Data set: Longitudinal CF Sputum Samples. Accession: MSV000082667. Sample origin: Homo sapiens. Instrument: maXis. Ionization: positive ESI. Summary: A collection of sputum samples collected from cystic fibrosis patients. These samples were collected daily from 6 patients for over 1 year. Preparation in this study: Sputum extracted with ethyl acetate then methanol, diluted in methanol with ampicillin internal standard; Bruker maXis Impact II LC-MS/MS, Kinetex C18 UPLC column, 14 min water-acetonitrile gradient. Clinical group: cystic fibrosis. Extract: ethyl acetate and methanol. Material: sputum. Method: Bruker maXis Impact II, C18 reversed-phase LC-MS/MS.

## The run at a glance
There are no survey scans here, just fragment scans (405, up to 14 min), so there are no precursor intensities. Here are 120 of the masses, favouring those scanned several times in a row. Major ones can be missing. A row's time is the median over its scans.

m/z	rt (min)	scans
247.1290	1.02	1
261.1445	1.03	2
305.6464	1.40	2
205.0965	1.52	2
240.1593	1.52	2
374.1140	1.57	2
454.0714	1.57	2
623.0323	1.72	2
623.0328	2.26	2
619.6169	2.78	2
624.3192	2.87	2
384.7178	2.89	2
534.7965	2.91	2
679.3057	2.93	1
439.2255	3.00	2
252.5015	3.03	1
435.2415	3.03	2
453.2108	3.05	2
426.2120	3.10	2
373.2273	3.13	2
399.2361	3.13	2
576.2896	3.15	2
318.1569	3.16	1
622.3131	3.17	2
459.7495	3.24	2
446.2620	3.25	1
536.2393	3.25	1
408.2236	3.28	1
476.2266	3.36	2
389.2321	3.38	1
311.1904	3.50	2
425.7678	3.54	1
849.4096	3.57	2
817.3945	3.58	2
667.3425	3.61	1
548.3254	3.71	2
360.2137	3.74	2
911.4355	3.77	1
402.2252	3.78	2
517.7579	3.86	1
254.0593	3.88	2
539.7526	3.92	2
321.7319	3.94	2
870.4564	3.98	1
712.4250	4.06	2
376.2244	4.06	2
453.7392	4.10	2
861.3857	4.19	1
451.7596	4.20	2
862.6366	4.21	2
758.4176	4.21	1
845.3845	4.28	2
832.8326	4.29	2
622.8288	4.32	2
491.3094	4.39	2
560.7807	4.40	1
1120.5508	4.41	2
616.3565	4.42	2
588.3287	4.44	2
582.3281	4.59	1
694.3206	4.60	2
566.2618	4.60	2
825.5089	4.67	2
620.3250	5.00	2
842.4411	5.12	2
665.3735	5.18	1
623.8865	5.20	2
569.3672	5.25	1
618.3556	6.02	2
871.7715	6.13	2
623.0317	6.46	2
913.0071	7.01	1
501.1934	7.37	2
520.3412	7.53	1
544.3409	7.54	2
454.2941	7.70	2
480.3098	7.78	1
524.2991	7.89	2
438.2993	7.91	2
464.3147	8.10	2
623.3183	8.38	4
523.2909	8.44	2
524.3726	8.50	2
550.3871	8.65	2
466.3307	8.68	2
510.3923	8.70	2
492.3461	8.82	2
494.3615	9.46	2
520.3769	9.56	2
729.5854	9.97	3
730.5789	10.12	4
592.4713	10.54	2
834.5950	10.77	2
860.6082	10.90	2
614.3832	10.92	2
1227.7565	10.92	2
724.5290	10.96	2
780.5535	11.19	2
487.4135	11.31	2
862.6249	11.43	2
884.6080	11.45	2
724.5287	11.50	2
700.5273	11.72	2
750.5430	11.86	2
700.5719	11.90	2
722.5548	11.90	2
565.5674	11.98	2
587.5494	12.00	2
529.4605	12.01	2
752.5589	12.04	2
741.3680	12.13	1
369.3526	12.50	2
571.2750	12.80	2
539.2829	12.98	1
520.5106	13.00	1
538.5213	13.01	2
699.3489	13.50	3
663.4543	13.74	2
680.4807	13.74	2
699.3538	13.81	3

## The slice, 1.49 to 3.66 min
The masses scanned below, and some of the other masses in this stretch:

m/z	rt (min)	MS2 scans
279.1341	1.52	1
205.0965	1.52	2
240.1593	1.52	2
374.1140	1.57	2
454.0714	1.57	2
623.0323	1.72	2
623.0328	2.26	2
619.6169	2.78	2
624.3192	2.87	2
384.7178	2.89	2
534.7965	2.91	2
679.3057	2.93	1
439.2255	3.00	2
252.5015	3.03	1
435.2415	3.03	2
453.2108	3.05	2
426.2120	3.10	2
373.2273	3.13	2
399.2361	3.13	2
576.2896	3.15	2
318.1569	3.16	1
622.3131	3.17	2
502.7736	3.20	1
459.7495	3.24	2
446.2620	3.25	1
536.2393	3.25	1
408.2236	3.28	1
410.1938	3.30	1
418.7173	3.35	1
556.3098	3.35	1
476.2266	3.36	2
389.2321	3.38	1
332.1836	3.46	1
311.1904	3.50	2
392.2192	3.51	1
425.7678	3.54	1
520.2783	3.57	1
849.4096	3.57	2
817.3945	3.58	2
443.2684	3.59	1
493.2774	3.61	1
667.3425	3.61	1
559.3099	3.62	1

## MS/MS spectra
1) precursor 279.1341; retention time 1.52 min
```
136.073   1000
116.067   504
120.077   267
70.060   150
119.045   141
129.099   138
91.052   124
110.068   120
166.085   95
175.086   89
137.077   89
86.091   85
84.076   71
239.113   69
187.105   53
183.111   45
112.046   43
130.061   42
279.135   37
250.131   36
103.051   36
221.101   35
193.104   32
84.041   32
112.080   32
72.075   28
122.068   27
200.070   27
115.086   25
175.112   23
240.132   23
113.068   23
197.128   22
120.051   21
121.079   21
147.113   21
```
Ion C14H19N2O4+, likely [M+H]+ of C14H18N2O4; structure open. (p = 0.97).
Peak assignments:
119.045 = C3H7N2O3+
166.085 = C9H12NO2+
175.086 = C10H11N2O+
279.135 = precursor
Structure candidates for C14H18N2O4 [M+H]+, most likely first:
tyrosyl-proline, NC(Cc1ccc(O)cc1)C(=O)N1CCCC1C(=O)O 15%
something else 85%

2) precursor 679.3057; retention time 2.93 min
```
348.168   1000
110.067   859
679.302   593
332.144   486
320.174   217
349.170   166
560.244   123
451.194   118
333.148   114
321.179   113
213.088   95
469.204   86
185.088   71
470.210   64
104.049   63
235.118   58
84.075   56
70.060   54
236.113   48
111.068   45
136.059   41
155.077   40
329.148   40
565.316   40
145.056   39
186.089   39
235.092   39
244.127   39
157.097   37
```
Tentative composition C29H43N8O11+. (p = 0.65).
Peak assignments:
104.049 = C7H6N+
348.168 = C16H22N5O4+
679.302 = precursor
Structure candidates for C29H42N8O11 [M+H]+, most likely first:
CC(C)C(NC(=O)C1CCC(=O)N1)C(=O)NC(Cc1cnc[nH]1)C(=O)N1CCCC1C(=O)NC(CC(=O)O)C(=O)NC(C(=O)O)C(C)O (in silico) 11%
something else 89%

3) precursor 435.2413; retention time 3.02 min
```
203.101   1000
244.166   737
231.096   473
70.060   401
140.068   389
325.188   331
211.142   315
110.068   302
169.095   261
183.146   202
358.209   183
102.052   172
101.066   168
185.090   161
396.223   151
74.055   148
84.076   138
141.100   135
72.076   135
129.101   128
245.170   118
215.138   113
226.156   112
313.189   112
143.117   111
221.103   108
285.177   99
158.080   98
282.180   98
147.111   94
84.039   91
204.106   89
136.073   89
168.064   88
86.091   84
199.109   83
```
Probably not a sample metabolite as such: magnesium adduct ion, MgC15H38N3O8Na+. (p = 0.59)

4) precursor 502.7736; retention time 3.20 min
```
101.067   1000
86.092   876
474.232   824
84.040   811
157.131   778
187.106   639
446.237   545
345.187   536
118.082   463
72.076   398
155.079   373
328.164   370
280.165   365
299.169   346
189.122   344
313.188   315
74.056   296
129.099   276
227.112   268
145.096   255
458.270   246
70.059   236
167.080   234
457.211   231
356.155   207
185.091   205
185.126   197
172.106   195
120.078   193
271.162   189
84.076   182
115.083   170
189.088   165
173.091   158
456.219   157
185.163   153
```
Small ions: 173.091 C7H13N2O3+, 145.096 C6H13N2O2+.

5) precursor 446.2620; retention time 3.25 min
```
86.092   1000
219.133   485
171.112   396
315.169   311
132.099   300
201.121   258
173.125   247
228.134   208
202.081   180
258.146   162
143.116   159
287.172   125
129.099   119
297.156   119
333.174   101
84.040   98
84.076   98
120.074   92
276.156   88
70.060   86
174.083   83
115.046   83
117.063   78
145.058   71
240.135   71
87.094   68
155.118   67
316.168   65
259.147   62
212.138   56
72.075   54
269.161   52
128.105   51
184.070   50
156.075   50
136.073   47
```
Tentative composition C19H36N5O7+. (p = 0.69).
Peak assignments:
155.118 = C8H15N2O+
184.070 = C7H10N3O3+
202.081 = C7H12N3O4+
212.138 = C10H18N3O2+
219.133 = C9H19N2O4+
228.134 = C10H18N3O3+
240.135 = C11H18N3O3+
258.146 = C11H20N3O4+
276.156 = C11H22N3O5+
287.172 = C12H23N4O4+
297.156 = C13H21N4O4+

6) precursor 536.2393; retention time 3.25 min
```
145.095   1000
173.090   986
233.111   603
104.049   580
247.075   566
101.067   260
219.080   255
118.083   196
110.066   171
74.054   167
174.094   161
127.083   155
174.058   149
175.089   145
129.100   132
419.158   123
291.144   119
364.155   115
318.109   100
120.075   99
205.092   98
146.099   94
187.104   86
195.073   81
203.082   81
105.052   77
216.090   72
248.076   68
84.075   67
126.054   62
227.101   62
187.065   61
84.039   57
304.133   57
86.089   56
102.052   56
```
Tentative composition C21H38N5O9S+. (p = 0.50).
Peak assignments:
104.049 = C7H6N+
126.054 = C6H8NO2+
174.058 = C7H12NO2S+
187.065 = C6H11N4OS+
195.073 = C4H11N4O5+
203.082 = C11H11N2O2+
205.092 = C6H13N4O4+
233.111 = C13H17N2S+
419.158 = C16H27N4O7S+

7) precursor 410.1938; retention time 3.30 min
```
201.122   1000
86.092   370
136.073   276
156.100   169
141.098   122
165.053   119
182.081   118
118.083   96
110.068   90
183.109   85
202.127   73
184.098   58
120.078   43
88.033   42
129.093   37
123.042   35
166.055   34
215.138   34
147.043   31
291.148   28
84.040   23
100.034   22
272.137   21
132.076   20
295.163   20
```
Ion C19H28N3O7+, likely [M+H]+ of C19H27N3O7; structure open. A better scan would help confirm this. (p = 0.70).
Peak assignments:
165.053 = C7H7N3O2+•
182.081 = C9H12NO3+
201.122 = C9H17N2O3+
Structure candidates for C19H27N3O7 [M+H]+, most likely first:
Asp-Leu-Tyr, CC(C)CC(NC(=O)C(N)CC(=O)O)C(=O)NC(Cc1ccc(O)cc1)C(=O)O 11%
Leu-Asp-Tyr, CC(C)CC(N)C(=O)NC(CC(=O)O)C(=O)NC(Cc1ccc(O)cc1)C(=O)O 8%
Asp-Ile-Tyr, CCC(C)C(NC(=O)C(N)CC(=O)O)C(=O)NC(Cc1ccc(O)cc1)C(=O)O 8%
Val-Glu-Tyr, CC(C)C(N)C(=O)NC(CCC(=O)O)C(=O)NC(Cc1ccc(O)cc1)C(=O)O 3%
Ile-Asp-Tyr, CCC(C)C(N)C(=O)NC(CC(=O)O)C(=O)NC(Cc1ccc(O)cc1)C(=O)O 3%
something else 67%

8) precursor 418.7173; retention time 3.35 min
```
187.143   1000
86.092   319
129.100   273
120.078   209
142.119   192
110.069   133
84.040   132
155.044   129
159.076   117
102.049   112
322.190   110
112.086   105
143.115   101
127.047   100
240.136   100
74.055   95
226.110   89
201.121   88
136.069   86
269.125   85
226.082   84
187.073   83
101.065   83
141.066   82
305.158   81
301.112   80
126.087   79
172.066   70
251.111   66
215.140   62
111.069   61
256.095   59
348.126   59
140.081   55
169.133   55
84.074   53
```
Small ions: 159.076 C6H11N2O3+, 141.066 C6H9N2O2+, 140.081 C6H10N3O+.

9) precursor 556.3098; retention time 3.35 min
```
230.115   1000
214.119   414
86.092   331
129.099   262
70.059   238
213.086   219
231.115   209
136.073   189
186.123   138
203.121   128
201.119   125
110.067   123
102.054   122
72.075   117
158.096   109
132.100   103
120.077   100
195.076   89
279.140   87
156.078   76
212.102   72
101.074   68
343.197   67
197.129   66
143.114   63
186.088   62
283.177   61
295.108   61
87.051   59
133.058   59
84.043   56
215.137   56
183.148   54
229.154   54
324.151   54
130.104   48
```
Small ions: 158.096 C11H12N+, 102.054 C4H8NO2+.

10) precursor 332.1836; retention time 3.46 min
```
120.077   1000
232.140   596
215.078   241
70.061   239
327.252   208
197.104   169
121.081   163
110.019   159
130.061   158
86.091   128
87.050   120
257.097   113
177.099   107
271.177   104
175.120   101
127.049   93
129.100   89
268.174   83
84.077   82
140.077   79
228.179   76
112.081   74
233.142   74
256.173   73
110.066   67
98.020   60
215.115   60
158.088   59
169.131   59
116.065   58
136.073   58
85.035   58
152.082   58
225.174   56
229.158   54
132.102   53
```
Tentative composition C14H26N3O6+. This spectrum alone may not be enough to confirm it. (p = 0.71).
Peak assignments:
130.061 = C4H8N3O2+
132.102 = C6H14NO2+
152.082 = C7H10N3O+
197.104 = C10H15NO3+•
215.078 = C9H13NO5+•
Structure candidates for C14H25N3O6 [M+H]+, most likely first:
Ile-Ala-Glu, CCC(C)C(N)C(=O)NC(C)C(=O)NC(CCC(=O)O)C(=O)O 17%
Ala-Ile-Glu, CCC(C)C(NC(=O)C(C)N)C(=O)NC(CCC(=O)O)C(=O)O 8%
something else 75%

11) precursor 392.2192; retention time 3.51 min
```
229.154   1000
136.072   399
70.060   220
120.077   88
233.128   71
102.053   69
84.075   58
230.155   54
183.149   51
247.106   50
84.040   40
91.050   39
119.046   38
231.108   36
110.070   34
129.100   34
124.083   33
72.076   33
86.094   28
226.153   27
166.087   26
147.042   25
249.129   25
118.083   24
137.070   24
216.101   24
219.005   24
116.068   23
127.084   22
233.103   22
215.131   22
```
Tentatively Tyr-Pro-Ile, CCC(C)C(NC(=O)C1CCCN1C(=O)C(N)Cc1ccc(O)cc1)C(=O)O or a related isomer (C20H29N3O5, [M+H]+). (p = 0.52).
Peak assignments:
136.072 = C3H10N3O3+
183.149 = C10H19N2O+
229.154 = C11H21N2O3+
233.128 = C13H17N2O2+
247.106 = C13H15N2O3+
Structure candidates for C20H29N3O5 [M+H]+, most likely first:
Tyr-Pro-Ile, CCC(C)C(NC(=O)C1CCCN1C(=O)C(N)Cc1ccc(O)cc1)C(=O)O 11%
Tyr-Pro-Leu, CC(C)CC(NC(=O)C1CCCN1C(=O)C(N)Cc1ccc(O)cc1)C(=O)O 9%
something else 80%

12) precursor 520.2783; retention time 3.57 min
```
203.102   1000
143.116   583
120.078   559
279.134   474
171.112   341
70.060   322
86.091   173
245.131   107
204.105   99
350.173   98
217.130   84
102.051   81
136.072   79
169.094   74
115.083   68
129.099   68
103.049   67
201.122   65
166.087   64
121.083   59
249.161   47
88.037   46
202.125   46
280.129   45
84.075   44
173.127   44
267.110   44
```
Tentative composition C25H38N5O7+. (p = 0.71).
Peak assignments:
103.049 = C3H7N2O2+
136.072 = C3H10N3O3+
201.122 = C9H17N2O3+
203.102 = C8H15N2O4+
217.130 = C8H17N4O3+
245.131 = C19H17+
279.134 = C14H19N2O4+
280.129 = C13H18N3O4+

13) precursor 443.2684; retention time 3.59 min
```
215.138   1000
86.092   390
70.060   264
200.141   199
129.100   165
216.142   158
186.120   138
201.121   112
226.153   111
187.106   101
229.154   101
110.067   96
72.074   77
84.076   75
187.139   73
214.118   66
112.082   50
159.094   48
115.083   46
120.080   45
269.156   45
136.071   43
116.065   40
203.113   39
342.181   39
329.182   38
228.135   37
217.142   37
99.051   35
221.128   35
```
Tentative composition C20H36N5O6+. What was isolated is the M+1 isotope of that ion. (p = 0.72)

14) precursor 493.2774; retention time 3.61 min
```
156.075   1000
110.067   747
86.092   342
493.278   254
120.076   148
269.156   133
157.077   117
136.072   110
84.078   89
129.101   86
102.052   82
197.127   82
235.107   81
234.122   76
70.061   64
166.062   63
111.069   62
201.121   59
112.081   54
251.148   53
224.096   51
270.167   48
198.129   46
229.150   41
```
Tentative composition C23H37N6O6+. (p = 0.54).
Peak assignments:
136.072 = C3H10N3O3+
166.062 = C7H8N3O2+
198.129 = C14H16N+
235.107 = C12H15N2O3+
269.156 = C7H21N6O5+
270.167 = C9H24N3O6+
493.278 = precursor

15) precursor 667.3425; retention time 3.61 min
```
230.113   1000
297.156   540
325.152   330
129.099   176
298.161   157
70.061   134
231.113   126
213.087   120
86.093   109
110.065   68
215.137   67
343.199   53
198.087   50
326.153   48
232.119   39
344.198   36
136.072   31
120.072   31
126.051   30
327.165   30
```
Tentative composition C29H47N8O10+. (p = 0.54).
Peak assignments:
198.087 = C8H12N3O3+
230.113 = C9H16N3O4+
231.113 = C13H15N2O2+

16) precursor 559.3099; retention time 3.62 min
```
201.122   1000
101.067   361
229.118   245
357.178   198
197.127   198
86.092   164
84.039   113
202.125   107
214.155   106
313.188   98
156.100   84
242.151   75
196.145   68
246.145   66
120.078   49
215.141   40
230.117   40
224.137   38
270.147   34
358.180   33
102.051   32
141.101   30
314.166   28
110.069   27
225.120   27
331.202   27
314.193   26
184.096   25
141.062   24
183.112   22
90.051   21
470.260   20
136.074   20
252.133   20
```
Ion C24H43N6O9+, likely [M+H]+ of C24H42N6O9; structure open. (p = 0.78).
Peak assignments:
196.145 = C10H18N3O+
214.155 = C10H20N3O2+
246.145 = C10H20N3O4+
313.188 = C14H25N4O4+
357.178 = C15H25N4O6+
Structure candidates for C24H42N6O9 [M+H]+, most likely first:
CC(C)CC(NC(=O)C(N)CC(=O)O)C(=O)NC(CCC(N)=O)C(=O)NC(CC(C)C)C(=O)NC(C)C(=O)O (in silico) 10%
something else 90%

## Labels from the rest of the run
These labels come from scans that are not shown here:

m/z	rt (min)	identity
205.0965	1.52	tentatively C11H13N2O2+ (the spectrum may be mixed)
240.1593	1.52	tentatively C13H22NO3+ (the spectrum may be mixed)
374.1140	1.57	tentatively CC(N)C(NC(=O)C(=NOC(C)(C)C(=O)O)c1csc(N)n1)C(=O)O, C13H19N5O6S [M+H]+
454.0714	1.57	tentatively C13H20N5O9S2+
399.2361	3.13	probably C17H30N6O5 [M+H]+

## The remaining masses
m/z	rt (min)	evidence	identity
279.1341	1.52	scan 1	probably C14H18N2O4 [M+H]+
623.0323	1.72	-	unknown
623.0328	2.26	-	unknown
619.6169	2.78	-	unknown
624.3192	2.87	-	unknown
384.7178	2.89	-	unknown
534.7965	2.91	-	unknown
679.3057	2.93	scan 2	tentatively C29H43N8O11+
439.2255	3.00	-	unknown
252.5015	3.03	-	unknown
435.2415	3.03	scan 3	probably a magnesium adduct ion
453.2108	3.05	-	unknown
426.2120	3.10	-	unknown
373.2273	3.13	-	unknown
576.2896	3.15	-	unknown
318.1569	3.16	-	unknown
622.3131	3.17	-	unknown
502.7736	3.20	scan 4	unknown
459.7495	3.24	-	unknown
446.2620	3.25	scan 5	tentatively C19H36N5O7+
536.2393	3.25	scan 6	tentatively C21H38N5O9S+
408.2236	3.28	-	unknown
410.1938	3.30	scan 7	probably C19H27N3O7 [M+H]+
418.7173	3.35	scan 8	unknown
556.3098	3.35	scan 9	unknown
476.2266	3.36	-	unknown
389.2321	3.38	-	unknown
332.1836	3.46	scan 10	tentatively C14H26N3O6+
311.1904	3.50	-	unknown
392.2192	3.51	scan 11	tentatively Tyr-Pro-Ile or an isomer, C20H29N3O5 [M+H]+
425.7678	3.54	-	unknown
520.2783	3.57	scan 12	tentatively C25H38N5O7+
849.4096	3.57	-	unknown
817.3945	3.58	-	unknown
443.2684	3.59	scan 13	perhaps an isotope peak of C20H36N5O6+
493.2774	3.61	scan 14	tentatively C23H37N6O6+
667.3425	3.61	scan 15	tentatively C29H47N8O10+
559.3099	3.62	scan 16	probably C24H42N6O9 [M+H]+